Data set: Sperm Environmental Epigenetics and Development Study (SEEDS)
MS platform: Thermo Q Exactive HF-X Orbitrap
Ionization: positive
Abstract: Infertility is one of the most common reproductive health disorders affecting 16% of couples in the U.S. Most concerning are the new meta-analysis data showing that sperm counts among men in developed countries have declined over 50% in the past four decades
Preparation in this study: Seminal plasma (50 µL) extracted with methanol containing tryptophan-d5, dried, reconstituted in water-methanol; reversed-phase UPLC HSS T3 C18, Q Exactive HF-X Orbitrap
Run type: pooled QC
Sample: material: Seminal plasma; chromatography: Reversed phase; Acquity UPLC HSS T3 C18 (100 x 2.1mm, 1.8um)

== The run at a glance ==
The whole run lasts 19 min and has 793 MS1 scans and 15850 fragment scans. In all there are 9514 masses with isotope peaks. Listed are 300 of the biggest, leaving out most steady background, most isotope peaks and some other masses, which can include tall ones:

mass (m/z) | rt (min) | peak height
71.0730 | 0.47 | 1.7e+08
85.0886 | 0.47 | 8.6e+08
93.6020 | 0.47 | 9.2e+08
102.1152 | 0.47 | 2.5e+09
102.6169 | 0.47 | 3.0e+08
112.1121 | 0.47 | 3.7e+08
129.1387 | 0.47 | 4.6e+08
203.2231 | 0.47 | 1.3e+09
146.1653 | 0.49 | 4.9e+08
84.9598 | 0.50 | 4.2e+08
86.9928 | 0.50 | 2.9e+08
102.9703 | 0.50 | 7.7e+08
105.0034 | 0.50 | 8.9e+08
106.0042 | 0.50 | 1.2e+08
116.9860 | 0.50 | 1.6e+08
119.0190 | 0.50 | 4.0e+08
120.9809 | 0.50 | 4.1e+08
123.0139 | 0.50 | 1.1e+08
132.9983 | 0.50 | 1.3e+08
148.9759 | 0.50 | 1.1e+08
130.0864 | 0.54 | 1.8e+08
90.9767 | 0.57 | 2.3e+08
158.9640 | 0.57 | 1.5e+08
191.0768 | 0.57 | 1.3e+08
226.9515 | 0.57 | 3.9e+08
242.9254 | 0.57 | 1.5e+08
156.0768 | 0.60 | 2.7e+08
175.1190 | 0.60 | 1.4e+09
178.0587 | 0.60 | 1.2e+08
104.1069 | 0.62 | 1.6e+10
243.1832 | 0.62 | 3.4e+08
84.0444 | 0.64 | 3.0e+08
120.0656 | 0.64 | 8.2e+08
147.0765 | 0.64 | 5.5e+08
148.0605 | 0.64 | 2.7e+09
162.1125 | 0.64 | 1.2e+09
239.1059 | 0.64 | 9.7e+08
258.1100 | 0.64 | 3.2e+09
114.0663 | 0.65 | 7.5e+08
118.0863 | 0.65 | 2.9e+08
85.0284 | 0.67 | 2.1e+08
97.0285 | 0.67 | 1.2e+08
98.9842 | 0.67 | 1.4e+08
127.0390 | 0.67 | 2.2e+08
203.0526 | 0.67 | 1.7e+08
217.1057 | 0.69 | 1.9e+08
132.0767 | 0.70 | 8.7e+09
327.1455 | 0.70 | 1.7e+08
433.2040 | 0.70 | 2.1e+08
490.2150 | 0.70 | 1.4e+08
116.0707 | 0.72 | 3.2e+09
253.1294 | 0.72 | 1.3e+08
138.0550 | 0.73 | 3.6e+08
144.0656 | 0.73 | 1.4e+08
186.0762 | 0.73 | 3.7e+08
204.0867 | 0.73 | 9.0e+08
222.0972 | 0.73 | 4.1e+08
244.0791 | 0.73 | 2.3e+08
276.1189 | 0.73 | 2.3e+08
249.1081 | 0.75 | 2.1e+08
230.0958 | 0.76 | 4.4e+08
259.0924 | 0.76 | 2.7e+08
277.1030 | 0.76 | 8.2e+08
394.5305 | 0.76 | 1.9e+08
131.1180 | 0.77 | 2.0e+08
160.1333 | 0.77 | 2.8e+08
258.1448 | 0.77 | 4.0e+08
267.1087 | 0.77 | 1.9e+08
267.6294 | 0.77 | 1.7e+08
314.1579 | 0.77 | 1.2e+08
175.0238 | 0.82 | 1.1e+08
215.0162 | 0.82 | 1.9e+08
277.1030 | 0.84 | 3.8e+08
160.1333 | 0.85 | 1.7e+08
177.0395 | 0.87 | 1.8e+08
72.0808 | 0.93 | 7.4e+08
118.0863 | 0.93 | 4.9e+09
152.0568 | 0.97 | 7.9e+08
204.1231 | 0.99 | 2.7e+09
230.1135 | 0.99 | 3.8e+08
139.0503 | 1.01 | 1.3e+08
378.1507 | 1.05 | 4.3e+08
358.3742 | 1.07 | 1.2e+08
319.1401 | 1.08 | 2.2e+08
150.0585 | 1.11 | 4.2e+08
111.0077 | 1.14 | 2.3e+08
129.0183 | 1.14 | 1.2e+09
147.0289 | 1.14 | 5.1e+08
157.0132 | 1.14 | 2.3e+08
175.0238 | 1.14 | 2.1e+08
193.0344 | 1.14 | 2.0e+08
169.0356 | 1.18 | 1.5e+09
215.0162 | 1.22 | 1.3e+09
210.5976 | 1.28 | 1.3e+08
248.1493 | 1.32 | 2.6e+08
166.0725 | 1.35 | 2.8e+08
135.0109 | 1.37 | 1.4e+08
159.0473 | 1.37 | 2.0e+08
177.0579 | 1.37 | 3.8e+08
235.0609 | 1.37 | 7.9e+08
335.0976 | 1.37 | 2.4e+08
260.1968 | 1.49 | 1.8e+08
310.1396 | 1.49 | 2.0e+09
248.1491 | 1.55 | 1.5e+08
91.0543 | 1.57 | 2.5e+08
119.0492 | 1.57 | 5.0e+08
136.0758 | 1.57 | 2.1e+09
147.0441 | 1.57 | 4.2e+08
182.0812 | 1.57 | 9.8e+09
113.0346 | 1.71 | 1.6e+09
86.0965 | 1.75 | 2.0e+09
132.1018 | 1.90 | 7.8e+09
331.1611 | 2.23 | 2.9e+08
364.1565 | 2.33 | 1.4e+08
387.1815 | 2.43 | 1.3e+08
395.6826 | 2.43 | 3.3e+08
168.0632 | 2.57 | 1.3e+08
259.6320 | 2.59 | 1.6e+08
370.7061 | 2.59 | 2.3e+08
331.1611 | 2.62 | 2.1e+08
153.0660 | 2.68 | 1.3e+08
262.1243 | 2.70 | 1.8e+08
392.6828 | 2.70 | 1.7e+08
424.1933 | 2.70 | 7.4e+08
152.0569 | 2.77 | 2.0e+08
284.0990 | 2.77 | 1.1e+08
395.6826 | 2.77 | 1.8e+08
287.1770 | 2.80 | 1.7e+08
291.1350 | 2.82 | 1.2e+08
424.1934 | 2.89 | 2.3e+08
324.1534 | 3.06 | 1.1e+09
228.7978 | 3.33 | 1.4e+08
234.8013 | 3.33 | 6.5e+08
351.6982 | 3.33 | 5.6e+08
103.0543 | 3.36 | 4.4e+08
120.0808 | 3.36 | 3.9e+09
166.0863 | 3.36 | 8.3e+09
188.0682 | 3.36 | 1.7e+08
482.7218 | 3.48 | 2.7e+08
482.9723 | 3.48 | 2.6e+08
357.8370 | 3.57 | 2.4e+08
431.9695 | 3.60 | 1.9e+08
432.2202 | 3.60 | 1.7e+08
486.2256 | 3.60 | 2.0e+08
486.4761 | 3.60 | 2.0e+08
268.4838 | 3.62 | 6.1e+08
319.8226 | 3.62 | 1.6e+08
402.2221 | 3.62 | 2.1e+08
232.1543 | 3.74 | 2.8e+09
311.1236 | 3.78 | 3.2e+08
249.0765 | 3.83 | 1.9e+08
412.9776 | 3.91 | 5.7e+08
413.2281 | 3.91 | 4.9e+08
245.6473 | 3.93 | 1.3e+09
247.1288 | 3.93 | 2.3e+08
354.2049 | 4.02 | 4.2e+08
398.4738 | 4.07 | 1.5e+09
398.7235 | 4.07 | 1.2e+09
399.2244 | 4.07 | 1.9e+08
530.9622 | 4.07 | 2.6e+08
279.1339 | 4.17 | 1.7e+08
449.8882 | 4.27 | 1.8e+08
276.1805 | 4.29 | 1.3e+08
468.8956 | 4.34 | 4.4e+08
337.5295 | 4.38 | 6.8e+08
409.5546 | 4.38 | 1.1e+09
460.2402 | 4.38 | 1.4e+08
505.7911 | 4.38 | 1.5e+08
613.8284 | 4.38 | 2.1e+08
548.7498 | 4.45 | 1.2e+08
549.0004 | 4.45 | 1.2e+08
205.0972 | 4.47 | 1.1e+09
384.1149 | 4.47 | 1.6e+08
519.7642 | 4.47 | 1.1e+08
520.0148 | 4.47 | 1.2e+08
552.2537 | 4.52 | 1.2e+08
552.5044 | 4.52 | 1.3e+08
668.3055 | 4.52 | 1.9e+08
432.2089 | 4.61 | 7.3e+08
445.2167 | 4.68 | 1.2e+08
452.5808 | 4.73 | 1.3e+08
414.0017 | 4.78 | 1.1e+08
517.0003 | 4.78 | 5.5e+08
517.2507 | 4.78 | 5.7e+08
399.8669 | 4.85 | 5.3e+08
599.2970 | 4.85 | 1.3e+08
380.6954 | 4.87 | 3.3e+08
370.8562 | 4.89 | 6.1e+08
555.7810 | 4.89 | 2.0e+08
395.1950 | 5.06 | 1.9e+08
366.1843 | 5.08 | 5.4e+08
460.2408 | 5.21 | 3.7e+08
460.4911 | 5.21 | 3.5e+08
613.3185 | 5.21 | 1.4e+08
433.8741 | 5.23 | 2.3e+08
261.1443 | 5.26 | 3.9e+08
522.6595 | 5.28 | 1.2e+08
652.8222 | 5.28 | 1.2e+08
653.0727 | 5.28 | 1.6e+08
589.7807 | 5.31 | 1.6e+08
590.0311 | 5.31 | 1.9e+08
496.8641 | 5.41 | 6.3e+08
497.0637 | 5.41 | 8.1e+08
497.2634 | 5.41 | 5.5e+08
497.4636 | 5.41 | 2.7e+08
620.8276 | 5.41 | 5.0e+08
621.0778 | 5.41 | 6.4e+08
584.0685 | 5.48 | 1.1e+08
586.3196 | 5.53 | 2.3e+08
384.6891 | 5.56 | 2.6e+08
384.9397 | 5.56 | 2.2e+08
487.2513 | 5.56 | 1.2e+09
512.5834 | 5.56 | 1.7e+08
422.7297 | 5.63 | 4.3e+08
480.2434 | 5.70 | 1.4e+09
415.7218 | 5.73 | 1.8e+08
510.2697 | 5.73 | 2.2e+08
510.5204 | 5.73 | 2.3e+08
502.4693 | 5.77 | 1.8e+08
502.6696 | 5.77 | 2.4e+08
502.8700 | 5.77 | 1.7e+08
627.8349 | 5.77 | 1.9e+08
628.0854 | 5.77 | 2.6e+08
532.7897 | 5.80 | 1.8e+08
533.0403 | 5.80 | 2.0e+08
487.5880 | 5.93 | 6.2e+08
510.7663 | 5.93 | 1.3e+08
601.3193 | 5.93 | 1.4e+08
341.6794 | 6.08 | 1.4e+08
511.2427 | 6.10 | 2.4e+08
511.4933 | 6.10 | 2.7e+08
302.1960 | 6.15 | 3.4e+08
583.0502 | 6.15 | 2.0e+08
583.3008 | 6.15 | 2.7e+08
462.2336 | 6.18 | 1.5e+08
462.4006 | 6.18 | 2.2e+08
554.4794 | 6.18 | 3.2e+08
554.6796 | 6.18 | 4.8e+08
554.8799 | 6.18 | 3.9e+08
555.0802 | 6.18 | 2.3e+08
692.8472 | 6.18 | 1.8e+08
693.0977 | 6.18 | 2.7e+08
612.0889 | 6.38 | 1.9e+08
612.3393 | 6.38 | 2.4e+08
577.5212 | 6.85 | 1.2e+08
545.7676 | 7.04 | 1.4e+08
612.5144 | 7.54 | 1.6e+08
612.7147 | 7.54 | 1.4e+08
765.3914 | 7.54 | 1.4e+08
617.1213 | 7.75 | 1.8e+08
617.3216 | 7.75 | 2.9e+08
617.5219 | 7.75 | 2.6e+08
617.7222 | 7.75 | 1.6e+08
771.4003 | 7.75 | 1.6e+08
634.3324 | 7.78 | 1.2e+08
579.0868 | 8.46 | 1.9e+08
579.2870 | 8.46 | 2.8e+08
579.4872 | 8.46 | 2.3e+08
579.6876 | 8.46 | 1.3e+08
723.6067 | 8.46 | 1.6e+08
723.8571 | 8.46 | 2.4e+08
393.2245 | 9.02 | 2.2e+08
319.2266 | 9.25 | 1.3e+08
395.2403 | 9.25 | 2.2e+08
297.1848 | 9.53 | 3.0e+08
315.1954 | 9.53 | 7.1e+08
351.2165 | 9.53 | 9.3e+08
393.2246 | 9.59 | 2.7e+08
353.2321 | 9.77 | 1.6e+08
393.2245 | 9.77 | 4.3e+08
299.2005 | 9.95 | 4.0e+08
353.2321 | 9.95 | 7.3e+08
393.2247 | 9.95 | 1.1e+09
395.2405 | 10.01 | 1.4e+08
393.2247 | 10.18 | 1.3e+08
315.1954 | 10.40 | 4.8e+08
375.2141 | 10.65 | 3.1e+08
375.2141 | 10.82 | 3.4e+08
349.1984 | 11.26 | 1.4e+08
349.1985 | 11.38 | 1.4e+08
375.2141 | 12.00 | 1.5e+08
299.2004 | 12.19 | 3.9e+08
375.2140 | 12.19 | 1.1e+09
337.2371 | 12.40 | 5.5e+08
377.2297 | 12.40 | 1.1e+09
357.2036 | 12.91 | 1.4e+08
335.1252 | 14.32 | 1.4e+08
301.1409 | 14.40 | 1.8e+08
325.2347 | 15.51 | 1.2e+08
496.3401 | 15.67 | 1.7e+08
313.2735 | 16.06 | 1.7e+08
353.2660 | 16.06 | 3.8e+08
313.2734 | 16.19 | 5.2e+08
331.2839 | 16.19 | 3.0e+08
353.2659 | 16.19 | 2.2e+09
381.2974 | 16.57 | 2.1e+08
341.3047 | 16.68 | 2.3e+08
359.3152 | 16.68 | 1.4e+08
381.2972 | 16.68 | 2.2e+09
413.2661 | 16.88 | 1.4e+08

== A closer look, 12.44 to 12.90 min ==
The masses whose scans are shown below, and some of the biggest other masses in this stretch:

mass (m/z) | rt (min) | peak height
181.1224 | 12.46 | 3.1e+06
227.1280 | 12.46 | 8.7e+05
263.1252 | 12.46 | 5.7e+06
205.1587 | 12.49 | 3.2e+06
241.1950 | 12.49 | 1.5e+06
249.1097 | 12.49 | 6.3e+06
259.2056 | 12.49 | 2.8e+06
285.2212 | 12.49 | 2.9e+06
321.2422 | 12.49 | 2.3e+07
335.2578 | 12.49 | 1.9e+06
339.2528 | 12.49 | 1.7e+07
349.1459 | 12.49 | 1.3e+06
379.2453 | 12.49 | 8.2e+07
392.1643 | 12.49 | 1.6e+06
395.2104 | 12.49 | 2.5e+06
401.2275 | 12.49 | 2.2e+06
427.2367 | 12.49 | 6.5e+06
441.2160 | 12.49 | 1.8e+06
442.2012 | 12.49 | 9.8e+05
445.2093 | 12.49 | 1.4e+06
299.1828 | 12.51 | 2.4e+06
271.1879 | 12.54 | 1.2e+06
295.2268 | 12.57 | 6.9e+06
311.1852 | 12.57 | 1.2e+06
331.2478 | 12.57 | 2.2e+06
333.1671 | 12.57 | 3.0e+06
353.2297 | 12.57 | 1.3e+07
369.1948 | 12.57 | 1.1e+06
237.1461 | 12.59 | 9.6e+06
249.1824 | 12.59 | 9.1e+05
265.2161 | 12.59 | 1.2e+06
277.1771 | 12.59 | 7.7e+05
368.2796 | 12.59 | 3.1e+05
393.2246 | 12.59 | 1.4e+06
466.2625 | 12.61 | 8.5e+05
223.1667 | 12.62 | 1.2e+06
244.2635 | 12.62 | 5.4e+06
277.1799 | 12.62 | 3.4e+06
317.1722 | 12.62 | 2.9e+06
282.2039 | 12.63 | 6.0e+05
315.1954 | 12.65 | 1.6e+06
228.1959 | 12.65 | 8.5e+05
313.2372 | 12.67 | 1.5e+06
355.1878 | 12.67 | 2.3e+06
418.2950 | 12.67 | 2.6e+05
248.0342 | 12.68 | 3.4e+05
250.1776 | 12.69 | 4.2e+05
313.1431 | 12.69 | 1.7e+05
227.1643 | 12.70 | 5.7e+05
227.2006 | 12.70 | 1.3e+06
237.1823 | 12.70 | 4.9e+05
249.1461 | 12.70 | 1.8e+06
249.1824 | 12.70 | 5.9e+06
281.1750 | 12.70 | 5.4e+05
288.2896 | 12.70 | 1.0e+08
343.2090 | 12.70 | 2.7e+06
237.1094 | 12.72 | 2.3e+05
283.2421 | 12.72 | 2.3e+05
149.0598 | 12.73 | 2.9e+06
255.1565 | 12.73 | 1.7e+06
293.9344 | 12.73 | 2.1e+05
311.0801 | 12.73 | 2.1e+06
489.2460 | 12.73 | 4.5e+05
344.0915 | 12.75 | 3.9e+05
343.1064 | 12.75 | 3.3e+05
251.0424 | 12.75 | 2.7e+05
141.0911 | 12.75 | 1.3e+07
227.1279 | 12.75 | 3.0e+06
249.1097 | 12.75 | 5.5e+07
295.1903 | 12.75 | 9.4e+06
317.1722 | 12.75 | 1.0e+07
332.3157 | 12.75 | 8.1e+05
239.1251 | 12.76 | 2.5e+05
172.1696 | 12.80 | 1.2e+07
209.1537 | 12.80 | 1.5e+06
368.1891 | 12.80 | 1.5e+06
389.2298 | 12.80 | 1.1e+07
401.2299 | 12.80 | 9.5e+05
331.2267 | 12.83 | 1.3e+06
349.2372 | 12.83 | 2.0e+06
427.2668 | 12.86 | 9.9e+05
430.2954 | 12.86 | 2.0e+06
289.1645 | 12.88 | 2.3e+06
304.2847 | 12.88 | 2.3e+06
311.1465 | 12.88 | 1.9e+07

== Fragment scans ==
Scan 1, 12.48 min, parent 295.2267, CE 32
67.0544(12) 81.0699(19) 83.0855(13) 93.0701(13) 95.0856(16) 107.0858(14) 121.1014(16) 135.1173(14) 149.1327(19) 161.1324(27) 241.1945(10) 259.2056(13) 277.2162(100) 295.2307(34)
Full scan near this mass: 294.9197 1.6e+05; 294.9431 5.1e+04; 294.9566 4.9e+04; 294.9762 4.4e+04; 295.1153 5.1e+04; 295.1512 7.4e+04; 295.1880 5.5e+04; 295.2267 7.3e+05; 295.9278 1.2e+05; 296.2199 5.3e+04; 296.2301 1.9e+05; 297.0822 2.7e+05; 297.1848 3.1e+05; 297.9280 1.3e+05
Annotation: Composition C18H31O3+; not identified further. Estimated probability 1.00.
Peak formulas, by exact mass: 67.0544: C5H7+ | 81.0699: C6H9+ | 83.0855: C6H11+ | 93.0701: C7H9+ | 95.0856: C7H11+ | 107.0858: C8H11+ | 121.1014: C9H13+ | 135.1173: C10H15+ | 149.1327: C11H17+ | 161.1324: C12H17+ | 241.1945: C18H25+ loss of 3 H2O | 259.2056: C18H27O+ loss of 2 H2O | 277.2162: C18H29O2+ loss of H2O

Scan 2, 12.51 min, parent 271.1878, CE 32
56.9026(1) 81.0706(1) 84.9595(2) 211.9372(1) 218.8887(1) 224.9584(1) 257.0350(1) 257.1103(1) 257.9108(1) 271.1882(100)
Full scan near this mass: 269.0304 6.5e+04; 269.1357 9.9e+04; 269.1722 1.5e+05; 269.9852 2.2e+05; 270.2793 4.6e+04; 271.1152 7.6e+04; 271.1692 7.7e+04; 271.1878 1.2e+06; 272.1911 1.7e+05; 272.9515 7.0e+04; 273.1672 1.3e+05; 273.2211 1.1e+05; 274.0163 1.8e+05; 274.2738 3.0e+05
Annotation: Tentative composition C19H25O+. The selected precursor is its M+2 isotope peak.

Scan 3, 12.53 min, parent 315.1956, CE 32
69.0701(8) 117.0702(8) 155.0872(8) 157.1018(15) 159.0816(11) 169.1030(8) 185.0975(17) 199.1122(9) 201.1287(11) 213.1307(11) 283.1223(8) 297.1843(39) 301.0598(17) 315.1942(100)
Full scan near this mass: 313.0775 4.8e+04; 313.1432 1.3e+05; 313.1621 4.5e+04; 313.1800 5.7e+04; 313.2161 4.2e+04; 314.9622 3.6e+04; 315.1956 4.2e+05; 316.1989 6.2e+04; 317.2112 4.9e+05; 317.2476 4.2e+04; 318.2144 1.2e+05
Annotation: Composition C20H27O3+; not identified further. Estimated probability 0.95.
Peak formulas, by exact mass: 69.0701: C5H9+ | 117.0702: C9H9+ | 157.1018: C12H13+ | 199.1122: C14H15O+ | 297.1843: C20H25O2+ loss of H2O | 315.1942: C20H27O3+ (precursor)

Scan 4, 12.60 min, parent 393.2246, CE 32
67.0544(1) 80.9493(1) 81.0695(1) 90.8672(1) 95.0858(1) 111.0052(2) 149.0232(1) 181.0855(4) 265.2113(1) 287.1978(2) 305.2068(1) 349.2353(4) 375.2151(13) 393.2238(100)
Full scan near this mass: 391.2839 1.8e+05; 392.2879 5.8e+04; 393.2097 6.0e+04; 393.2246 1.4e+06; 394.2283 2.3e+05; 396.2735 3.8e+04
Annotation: Ion C20H34NaO6+, likely [M+Na]+ of C20H34O6; structure open. Estimated probability 0.98.
Peak formulas, by exact mass: 67.0544: C5H7+ | 81.0695: C6H9+ | 95.0858: C7H11+ | 111.0052: C3H4NaO3+ | 149.0232: C8H5O3+ | 181.0855: C10H13O3+ | 287.1978: C17H28NaO2+ | 349.2353: C19H34NaO4+ loss of CO2 | 375.2151: C20H32NaO5+ loss of H2O | 393.2238: C20H34NaO6+ (precursor)
Candidates for C20H34O6 [M+Na]+, with the chance of each: CC1CCCC2(C)OC2CCOC(=O)CC(O)C(C)(C)C(=O)C(C)C1O, p=19% | Platenolide II, CCC1CC(C)C(O)C=CC=CCC(C)OC(=O)CC(O)C(OC)C1O, p=15% | CC1CC2OC2(C)CCCC(C)C(O)CC(=O)C(C)(C)C(O)CC(=O)O1, p=9% | something else, p=57%

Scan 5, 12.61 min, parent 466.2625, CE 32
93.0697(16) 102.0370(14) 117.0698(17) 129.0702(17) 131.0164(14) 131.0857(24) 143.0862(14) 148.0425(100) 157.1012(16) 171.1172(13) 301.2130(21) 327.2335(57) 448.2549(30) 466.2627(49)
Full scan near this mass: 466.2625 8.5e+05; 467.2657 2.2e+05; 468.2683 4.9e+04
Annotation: Composition C25H40NO5S+; not identified further. Estimated probability 0.96.
Peak formulas, by exact mass: 93.0697: C7H9+ | 102.0370: C4H8NS+ | 117.0698: C9H9+ | 129.0702: C10H9+ | 131.0164: C5H7O2S+ | 131.0857: C10H11+ | 143.0862: C11H11+ | 148.0425: C5H10NO2S+ | 157.1012: C12H13+ | 171.1172: C13H15+ | 466.2627: C25H40NO5S+ (precursor)

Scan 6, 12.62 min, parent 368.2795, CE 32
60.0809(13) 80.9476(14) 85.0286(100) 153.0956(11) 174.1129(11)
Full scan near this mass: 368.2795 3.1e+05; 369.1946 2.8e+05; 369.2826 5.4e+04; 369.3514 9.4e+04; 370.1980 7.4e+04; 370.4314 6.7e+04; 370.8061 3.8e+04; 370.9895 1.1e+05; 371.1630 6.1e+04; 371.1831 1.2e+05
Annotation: Ranked ion formulas (unconfirmed): C21H38NO4+, score 0.86. Under C21H38NO4+: assigned product ions: 174.1129 C8H16NO3+, 85.0286 C4H5O2+, 60.0809 C3H10N+. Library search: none.

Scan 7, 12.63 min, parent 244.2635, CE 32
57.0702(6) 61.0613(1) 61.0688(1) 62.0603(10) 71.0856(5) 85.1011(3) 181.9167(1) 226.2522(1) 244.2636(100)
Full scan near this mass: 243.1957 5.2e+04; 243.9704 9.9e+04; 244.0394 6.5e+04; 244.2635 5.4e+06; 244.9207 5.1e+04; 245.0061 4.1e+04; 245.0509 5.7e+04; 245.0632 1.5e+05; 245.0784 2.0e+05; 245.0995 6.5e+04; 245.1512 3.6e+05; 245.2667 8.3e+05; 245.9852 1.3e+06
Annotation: Ion C15H34NO+, likely [M+H]+ of C15H33NO; structure open. Estimated probability 0.99.
Peak formulas, by exact mass: 57.0702: C4H9+ | 62.0603: C2H8NO+ | 71.0856: C5H11+ | 85.1011: C6H13+ | 226.2522: C15H32N+ loss of H2O | 244.2636: C15H34NO+ (precursor)
Candidates for C15H33NO [M+H]+, with the chance of each: 2-(tridecan-2-ylamino)ethanol, CCCCCCCCCCCC(C)NCCO, p=16% | something else, p=84%

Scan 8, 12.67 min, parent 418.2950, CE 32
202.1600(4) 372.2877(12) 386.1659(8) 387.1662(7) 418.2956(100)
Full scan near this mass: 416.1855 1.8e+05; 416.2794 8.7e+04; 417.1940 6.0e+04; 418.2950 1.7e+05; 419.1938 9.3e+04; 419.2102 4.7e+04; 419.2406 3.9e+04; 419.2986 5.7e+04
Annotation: Tentative composition C25H40NO4+.

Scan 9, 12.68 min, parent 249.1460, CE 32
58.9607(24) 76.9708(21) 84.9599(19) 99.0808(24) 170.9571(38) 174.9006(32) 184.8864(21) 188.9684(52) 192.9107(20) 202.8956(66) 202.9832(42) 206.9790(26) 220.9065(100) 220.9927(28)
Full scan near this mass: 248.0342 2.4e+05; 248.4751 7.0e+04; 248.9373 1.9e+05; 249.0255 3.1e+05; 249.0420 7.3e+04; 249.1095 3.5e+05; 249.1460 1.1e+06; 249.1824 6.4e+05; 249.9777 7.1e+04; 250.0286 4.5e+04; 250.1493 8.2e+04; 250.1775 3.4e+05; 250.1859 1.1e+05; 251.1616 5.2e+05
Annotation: Composition C13H22NaO3+; not identified further. Another ion of the same compound would help confirm this. The spectrum may be mixed.

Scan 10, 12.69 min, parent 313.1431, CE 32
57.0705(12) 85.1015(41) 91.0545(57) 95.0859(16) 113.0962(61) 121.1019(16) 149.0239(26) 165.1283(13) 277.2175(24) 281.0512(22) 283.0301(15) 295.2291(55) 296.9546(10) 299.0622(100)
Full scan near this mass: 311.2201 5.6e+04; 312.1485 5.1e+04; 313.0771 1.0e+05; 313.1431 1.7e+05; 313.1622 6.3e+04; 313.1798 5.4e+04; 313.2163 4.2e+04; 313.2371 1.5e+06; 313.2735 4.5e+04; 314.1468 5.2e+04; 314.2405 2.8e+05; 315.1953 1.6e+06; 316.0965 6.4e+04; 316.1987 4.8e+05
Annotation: Low-mass fragments fit 113.0962 C7H13O+, 95.0859 C7H11+, 91.0545 C7H7+, 85.1015 C6H13+, 57.0705 C4H9+. Often a marker: 91.0545 (benzyl or tropylium); isomers are possible. No formula scored well. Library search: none. The spectrum may be mixed.

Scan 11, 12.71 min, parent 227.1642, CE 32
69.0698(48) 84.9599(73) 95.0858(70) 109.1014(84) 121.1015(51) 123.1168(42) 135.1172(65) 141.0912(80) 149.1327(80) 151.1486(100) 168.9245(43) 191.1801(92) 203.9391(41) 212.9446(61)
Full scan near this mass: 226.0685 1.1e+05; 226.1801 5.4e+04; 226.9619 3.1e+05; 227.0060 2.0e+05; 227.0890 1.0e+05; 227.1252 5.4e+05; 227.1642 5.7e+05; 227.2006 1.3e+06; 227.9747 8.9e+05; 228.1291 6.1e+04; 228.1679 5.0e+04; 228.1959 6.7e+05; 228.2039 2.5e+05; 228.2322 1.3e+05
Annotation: Ion C13H23O3+, likely [M+H]+ of C13H22O3; structure open. Estimated probability 0.90.
Peak formulas, by exact mass: 69.0698: C5H9+ | 95.0858: C7H11+ | 109.1014: C8H13+ | 121.1015: C9H13+ | 123.1168: C9H15+ | 135.1172: C10H15+ loss of C3H8O3 | 141.0912: C8H13O2+ loss of C5H10O | 149.1327: C11H17+ loss of C2H6O3 | 151.1486: C11H19+ loss of C2H4O3

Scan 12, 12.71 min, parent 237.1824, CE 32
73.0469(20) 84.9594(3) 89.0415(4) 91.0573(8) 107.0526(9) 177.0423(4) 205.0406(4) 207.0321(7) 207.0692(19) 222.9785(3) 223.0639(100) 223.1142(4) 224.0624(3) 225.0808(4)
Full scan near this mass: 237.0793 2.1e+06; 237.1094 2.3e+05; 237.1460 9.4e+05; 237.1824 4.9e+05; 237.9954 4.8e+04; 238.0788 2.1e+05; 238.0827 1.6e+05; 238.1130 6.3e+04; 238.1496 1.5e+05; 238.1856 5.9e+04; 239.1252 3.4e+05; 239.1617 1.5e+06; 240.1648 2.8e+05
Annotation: Likely siloxane background ion. Estimated probability 0.95. The spectrum may be mixed.

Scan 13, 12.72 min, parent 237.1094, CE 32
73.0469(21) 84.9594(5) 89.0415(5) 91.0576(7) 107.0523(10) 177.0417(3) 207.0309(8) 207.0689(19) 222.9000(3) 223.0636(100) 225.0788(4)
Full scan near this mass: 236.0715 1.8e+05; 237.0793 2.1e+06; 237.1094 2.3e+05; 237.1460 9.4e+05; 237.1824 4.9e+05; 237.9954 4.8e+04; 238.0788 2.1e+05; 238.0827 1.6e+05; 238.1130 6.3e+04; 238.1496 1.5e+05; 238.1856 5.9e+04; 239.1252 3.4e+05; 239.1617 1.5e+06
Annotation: Likely siloxane background ion. Estimated probability 0.95. The spectrum may be mixed.

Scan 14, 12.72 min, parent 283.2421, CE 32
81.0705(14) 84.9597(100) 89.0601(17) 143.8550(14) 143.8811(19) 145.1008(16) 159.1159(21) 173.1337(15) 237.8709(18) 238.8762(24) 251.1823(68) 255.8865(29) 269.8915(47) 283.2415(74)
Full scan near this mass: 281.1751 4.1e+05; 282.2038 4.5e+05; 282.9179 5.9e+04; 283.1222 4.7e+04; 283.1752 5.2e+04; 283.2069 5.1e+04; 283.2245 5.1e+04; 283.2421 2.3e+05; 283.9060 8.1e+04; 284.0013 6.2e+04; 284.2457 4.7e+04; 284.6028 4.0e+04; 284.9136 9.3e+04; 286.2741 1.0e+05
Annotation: Composition C21H31+; not identified further. A better scan would help confirm this. Much of the strong signal is not assigned to this ion. The spectrum may be mixed.

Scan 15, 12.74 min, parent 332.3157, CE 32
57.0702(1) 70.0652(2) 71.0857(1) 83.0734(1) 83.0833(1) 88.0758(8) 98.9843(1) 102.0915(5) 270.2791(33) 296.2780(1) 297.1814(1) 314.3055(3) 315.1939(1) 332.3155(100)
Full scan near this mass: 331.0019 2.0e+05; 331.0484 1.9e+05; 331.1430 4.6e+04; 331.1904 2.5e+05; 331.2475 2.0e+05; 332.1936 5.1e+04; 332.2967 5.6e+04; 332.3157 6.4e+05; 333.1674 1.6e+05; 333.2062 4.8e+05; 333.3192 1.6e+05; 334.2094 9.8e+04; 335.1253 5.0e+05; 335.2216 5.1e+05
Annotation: Ion C19H42NO3+, likely [M+H]+ of C19H41NO3; structure open. Estimated probability 0.89. Likely class: Organonitrogen compounds.
Peak formulas, by exact mass: 57.0702: C4H9+ | 70.0652: C4H8N+ | 88.0758: C4H10NO+ | 102.0915: C5H12NO+ | 270.2791: C17H36NO+ loss of C2H6O2 | 314.3055: C19H40NO2+ loss of H2O | 332.3155: C19H42NO3+ (precursor)
Candidates for C19H41NO3 [M+H]+, with the chance of each: CCCCCCCCCCCCCN(CCO)CCOCCO (in silico), p=20% | something else, p=80%

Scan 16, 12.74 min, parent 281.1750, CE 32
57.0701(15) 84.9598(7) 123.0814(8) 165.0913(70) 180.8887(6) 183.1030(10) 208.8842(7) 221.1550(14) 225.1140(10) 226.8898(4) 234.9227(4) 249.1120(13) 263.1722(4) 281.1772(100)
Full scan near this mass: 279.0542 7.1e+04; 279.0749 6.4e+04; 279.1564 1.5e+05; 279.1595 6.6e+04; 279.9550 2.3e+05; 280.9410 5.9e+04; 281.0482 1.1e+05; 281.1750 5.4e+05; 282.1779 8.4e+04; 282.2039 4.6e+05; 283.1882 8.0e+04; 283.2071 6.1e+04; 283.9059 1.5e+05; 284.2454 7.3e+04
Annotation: Neutral losses: C2H4O2 to 221.1550. Low-mass fragments fit 165.0913 C10H13O2+, 57.0701 C4H9+. Ranked ion formulas (unconfirmed): C16H25O4+, score 0.11. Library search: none.

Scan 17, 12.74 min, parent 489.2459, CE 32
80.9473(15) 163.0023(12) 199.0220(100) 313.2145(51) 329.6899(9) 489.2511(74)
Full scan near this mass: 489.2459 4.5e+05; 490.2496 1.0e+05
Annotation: Neutral losses: C6H8O6 to 313.2145. Ranked ion formulas (unconfirmed): C25H38NaO8+, score 0.56. If right, neutral C25H38O8, [M+Na]+. Under C25H38NaO8+: assigned product ions: 313.2145 C19H30NaO2+, 199.0220 C6H8NaO6+. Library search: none.

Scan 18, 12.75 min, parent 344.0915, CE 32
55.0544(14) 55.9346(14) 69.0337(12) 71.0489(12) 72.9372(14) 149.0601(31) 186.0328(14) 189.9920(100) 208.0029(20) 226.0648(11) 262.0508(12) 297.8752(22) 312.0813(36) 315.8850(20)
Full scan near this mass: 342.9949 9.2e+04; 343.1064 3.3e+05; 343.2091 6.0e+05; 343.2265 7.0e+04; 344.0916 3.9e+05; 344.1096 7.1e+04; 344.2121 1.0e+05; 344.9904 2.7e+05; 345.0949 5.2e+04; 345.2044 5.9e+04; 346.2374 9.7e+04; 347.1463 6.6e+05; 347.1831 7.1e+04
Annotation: Low-mass fragments fit 71.0489 C4H7O+, 69.0337 C4H5O+, 55.0544 C4H7+. No formula scored well. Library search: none.

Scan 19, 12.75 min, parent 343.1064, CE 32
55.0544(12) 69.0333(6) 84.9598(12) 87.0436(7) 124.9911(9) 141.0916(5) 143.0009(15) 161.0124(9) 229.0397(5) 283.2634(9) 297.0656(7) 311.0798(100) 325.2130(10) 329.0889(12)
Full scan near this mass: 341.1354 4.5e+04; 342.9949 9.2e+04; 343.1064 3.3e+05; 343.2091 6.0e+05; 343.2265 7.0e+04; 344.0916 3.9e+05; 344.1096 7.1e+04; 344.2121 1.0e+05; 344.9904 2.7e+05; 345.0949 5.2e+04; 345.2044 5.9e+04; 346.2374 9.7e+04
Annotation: Neutral losses: CH4O to 311.0798. Low-mass fragments fit 141.0916 C8H13O2+, 87.0436 C4H7O2+, 69.0333 C4H5O+, 55.0544 C4H7+. No formula scored well. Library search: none. The spectrum may be mixed.

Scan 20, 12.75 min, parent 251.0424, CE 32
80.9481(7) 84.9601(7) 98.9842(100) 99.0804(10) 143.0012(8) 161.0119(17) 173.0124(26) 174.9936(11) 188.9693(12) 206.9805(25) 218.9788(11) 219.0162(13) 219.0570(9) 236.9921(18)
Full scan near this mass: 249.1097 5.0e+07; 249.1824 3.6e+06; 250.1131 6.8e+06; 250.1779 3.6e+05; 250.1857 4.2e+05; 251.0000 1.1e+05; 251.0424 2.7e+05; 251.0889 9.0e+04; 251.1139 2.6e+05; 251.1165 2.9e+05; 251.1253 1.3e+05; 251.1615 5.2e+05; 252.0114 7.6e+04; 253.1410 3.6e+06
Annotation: Likely metal adduct ion. Estimated probability 0.53. The spectrum may be mixed.

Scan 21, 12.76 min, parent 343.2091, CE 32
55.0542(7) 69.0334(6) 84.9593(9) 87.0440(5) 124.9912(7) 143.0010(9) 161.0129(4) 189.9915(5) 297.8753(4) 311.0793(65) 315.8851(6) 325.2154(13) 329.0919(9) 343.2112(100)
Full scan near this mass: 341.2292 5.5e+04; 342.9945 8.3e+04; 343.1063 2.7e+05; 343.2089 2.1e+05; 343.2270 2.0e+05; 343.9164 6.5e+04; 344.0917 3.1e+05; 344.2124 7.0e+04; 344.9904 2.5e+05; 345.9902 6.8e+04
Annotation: Low-mass fragments fit 87.0440 C4H7O2+, 69.0334 C4H5O+, 55.0542 C4H7+. No formula scored well. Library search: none. The spectrum may be mixed.

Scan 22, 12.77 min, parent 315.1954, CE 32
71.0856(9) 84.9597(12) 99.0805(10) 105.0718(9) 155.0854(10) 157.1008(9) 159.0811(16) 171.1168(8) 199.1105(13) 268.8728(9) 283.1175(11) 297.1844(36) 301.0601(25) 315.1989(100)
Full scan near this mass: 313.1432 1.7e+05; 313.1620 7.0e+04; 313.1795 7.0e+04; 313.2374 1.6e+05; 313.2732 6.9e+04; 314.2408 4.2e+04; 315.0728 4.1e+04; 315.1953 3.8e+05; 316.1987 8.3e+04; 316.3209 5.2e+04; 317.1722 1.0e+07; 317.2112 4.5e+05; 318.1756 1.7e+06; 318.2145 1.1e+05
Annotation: Neutral losses: H2O to 297.1844. Low-mass fragments fit 171.1168 C13H15+, 157.1008 C12H13+, 155.0854 C12H11+, 99.0805 C6H11O+, 71.0856 C5H11+. No formula scored well. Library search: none.

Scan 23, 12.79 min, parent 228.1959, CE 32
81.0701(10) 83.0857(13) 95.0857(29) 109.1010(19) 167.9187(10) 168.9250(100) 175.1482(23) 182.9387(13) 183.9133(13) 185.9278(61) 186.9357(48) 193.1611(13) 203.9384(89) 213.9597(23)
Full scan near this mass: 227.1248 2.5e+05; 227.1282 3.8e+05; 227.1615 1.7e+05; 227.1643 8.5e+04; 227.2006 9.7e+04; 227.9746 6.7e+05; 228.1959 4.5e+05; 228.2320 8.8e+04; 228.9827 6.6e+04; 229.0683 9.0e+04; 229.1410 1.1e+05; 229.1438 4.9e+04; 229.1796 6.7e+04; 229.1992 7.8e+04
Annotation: Tentative composition C13H26NO2+. This spectrum alone may not be enough to confirm it. Much of the strong signal is not assigned to this ion. The spectrum may be mixed.

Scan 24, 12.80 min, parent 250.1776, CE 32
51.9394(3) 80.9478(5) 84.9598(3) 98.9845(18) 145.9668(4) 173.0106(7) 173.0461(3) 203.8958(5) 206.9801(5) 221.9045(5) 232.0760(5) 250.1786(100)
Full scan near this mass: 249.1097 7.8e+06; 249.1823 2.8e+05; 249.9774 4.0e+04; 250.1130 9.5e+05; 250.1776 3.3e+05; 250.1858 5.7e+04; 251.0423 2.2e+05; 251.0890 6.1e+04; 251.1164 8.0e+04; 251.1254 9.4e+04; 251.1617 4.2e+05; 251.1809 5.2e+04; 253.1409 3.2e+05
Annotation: Composition C13H25NNaO2+; not identified further. Another ion of the same compound would help confirm this. The spectrum may be mixed.

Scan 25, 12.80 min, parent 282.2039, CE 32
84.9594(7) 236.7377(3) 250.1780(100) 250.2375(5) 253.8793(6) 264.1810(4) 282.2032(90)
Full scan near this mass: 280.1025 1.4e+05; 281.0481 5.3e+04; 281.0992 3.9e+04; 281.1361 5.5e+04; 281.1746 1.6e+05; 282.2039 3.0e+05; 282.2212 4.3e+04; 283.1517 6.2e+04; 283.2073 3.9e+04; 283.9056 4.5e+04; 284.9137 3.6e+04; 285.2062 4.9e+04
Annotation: Tentatively N,N-bis(2-hydroxyethyl)decanamide, CCCCCCCCCC(=O)N(CCO)CCO (C14H29NO3, [M+Na]+). Estimated probability 0.65. Likely class: Fatty Acyls. Another ion of the same compound would help confirm this.
Peak formulas, by exact mass: 250.1780: C13H25NNaO2+ loss of CH4O | 282.2032: C14H29NNaO3+ (precursor)

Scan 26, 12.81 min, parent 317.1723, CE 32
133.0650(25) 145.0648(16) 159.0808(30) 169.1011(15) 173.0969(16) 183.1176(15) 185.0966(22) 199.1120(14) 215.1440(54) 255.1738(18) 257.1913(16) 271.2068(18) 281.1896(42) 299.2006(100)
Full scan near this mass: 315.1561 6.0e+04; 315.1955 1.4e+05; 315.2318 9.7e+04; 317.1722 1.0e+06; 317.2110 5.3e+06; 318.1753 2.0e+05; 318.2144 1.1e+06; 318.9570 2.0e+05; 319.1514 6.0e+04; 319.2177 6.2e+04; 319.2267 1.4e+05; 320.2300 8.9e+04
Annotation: Tentative composition C17H26NaO4+. A better scan would help confirm this. Estimated probability 0.78. The spectrum may be mixed.
Peak formulas, by exact mass: 133.0650: C9H9O+ | 145.0648: C10H9O+ | 159.0808: C11H11O+ | 169.1011: C13H13+ | 173.0969: C12H13O+ | 183.1176: C14H15+ | 199.1120: C14H15O+ | 215.1440: C15H19O+

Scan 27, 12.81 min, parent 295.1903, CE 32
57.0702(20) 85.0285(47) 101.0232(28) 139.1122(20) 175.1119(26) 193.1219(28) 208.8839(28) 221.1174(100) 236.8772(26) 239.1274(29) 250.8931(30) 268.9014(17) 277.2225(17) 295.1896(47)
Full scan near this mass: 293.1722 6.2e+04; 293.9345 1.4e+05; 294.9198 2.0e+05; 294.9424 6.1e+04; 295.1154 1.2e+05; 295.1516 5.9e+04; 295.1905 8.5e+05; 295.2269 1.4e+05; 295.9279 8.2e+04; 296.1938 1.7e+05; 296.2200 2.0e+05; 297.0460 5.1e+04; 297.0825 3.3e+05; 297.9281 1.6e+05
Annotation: Ion C17H27O4+, likely [M+H]+ of C17H26O4; structure open. Estimated probability 0.82.
Peak formulas, by exact mass: 57.0702: C4H9+ | 85.0285: C4H5O2+ | 101.0232: C4H5O3+ | 139.1122: C9H15O+ | 175.1119: C12H15O+ | 193.1219: C12H17O2+ | 221.1174: C13H17O3+ loss of C4H10O | 239.1274: C13H19O4+ loss of C4H8 | 295.1896: C17H27O4+ (precursor)

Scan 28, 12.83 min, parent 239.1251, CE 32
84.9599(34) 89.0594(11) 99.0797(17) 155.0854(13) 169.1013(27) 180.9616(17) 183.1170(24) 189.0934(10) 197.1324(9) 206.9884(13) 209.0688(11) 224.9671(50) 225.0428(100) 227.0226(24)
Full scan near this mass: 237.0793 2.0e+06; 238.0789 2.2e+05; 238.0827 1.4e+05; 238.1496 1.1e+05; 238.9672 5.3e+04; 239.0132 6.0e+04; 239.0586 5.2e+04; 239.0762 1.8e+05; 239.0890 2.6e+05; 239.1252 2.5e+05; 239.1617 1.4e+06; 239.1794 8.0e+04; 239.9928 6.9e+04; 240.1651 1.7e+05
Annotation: Likely metal adduct ion. Estimated probability 0.93. The spectrum may be mixed.

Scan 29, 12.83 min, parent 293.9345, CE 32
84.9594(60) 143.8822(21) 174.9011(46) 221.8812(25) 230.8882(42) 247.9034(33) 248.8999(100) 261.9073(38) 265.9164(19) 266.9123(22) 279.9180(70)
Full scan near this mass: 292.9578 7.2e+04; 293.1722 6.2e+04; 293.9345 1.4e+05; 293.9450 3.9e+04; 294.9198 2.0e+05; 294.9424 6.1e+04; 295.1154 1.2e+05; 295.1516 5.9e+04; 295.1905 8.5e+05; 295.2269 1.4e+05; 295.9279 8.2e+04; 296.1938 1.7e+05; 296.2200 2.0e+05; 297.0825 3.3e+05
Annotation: Likely inorganic or metal-containing ion. Estimated probability 0.80.

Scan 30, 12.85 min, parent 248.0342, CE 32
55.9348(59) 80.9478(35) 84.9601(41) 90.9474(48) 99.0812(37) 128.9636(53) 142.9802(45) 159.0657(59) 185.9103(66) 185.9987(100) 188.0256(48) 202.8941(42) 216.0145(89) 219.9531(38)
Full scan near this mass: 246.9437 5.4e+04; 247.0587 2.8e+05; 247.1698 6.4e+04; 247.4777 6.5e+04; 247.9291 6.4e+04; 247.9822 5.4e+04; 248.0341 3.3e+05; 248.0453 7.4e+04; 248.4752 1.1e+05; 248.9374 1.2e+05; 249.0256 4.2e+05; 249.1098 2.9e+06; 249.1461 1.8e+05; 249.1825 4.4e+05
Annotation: Likely inorganic or metal-containing ion. Estimated probability 0.80. The spectrum may be mixed.

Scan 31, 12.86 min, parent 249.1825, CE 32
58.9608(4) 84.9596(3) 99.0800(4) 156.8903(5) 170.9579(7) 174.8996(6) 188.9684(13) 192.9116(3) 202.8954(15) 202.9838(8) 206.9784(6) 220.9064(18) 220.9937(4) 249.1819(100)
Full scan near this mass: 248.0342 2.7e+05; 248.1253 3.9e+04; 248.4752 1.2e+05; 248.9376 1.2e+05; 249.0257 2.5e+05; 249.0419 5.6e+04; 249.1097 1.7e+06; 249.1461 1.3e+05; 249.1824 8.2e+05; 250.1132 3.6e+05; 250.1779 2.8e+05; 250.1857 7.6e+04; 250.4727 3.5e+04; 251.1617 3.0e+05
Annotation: Likely inorganic or metal-containing ion. Estimated probability 0.80. The spectrum may be mixed.

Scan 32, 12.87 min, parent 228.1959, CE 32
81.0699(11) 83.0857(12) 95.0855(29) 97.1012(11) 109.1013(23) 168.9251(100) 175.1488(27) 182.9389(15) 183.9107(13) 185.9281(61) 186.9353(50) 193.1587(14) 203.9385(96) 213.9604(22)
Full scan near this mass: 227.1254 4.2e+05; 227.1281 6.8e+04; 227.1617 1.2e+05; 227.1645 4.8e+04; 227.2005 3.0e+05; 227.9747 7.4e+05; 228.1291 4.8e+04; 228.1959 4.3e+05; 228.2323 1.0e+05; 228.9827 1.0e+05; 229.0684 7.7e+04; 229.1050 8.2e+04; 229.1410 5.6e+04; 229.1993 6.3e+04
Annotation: Tentative composition C13H26NO2+. This spectrum alone may not be enough to confirm it. Much of the strong signal is not assigned to this ion. The spectrum may be mixed.

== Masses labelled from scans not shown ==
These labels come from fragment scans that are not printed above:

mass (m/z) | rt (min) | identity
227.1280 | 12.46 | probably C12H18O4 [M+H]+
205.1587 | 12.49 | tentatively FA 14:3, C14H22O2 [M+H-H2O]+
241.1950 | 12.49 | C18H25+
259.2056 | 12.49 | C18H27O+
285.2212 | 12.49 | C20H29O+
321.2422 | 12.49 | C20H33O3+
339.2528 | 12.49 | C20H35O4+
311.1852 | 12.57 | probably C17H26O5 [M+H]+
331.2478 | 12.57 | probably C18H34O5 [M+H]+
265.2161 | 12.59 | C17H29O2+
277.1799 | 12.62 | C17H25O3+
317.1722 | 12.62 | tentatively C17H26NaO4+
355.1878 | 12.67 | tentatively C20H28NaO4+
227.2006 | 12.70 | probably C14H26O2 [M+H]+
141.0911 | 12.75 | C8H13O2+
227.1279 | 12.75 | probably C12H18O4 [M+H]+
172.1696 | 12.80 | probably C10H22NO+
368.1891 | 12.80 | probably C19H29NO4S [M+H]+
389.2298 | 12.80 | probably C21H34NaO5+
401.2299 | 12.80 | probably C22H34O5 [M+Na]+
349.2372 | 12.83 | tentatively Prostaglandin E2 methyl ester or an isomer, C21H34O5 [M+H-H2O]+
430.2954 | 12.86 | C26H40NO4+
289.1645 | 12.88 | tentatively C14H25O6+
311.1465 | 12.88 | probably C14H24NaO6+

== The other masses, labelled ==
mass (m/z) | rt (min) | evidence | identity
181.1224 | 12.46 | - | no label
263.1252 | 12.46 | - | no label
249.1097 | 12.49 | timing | probably [M+Na]+ of the molecule that gives 227.1280 (C12H18O4)
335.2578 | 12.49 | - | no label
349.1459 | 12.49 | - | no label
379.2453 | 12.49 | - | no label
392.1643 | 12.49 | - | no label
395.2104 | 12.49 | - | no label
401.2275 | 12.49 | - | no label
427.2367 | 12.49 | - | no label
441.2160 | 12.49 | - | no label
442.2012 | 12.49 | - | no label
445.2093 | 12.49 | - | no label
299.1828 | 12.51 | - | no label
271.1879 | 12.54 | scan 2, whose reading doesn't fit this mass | no label
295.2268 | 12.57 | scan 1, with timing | probably [M+H-2H2O]+ of the molecule that gives 331.2478 (C18H34O5)
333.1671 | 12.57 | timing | probably [M+Na]+ of the molecule that gives 311.1852 (C17H26O5)
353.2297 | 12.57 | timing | probably [M+Na]+ of the molecule that gives 331.2478 (C18H34O5)
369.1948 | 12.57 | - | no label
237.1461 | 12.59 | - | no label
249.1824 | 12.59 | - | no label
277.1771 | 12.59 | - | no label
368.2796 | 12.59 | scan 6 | no label
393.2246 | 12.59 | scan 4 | probably C20H34O6 [M+Na]+
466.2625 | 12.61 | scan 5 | C25H40NO5S+
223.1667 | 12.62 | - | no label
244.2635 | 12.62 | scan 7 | probably C15H33NO [M+H]+
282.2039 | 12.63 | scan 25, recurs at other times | tentatively N,N-bis(2-hydroxyethyl)decanamide, C14H29NO3 [M+Na]+, usually a lab contaminant (perhaps background, or a peak's tail)
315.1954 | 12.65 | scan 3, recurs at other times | C20H27O3+ (perhaps background, or a peak's tail)
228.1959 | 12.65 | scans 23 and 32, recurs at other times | tentatively C13H26NO2+ (the spectrum may be mixed) (perhaps background, or a peak's tail)
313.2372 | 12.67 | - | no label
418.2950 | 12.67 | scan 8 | tentatively C25H40NO4+
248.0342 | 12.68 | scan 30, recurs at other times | probably an inorganic or metal-containing ion (perhaps background, or a peak's tail)
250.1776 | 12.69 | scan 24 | probably C13H25NNaO2+ (the spectrum may be mixed)
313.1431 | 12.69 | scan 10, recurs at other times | no label (perhaps background, or a peak's tail)
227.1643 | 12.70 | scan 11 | probably C13H22O3 [M+H]+
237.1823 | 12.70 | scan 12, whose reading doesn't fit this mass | no label
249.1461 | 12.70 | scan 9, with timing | probably [M+Na]+ of the molecule that gives 227.1643 (C13H22O3)
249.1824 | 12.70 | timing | probably [M+Na]+ of the molecule that gives 227.2006 (C14H26O2)
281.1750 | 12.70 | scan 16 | no label
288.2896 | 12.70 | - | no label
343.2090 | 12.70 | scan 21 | no label
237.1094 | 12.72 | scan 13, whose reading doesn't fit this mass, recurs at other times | no label (perhaps background, or a peak's tail)
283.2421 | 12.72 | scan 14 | probably C21H31+ (the spectrum may be mixed)
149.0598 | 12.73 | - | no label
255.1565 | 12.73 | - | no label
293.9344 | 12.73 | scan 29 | probably an inorganic or metal-containing ion
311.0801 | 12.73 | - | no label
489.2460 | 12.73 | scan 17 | no label
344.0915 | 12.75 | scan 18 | no label
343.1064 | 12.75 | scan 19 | no label
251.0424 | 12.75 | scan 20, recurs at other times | probably a metal adduct ion (perhaps background, or a peak's tail)
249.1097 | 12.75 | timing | probably [M+Na]+ of the molecule that gives 227.1279 (C12H18O4)
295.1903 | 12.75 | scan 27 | probably C17H26O4 [M+H]+
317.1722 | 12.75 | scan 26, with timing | probably [M+Na]+ of the molecule that gives 295.1903 (C17H26O4)
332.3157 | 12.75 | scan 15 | probably C19H41NO3 [M+H]+
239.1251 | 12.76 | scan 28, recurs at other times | probably a metal adduct ion (perhaps background, or a peak's tail)
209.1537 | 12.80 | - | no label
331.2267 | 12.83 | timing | probably [M+H-2H2O]+ of the molecule that gives 349.2372 (tentatively Prostaglandin E2 methyl ester or an isomer)
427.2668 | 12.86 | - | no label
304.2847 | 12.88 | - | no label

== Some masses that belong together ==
- At 12.46 min, 2 masses probably come from one molecule, C12H18O4: 227.1280 [M+H]+ and 249.1097 [M+Na]+.
- At 12.57 min, 3 masses probably come from one molecule, C18H34O5: 331.2478 [M+H]+, 353.2297 [M+Na]+ and 295.2268 [M+H-2H2O]+.
- At 12.57 min, 2 masses probably come from one molecule, C17H26O5: 311.1852 [M+H]+ and 333.1671 [M+Na]+.
- At 12.70 min, 2 masses probably come from one molecule, C13H22O3: 227.1643 [M+H]+ and 249.1461 [M+Na]+.
- At 12.70 min, 2 masses probably come from one molecule, C14H26O2: 227.2006 [M+H]+ and 249.1824 [M+Na]+.
- At 12.75 min, 2 masses probably come from one molecule, C17H26O4: 295.1903 [M+H]+ and 317.1722 [M+Na]+.
- At 12.75 min, 2 masses probably come from one molecule, C12H18O4: 227.1279 [M+H]+ and 249.1097 [M+Na]+.
- At 12.83 min, 2 masses probably come from one molecule, tentatively Prostaglandin E2 methyl ester or an isomer (C21H34O5): 349.2372 [M+H-H2O]+ and 331.2267 [M+H-2H2O]+.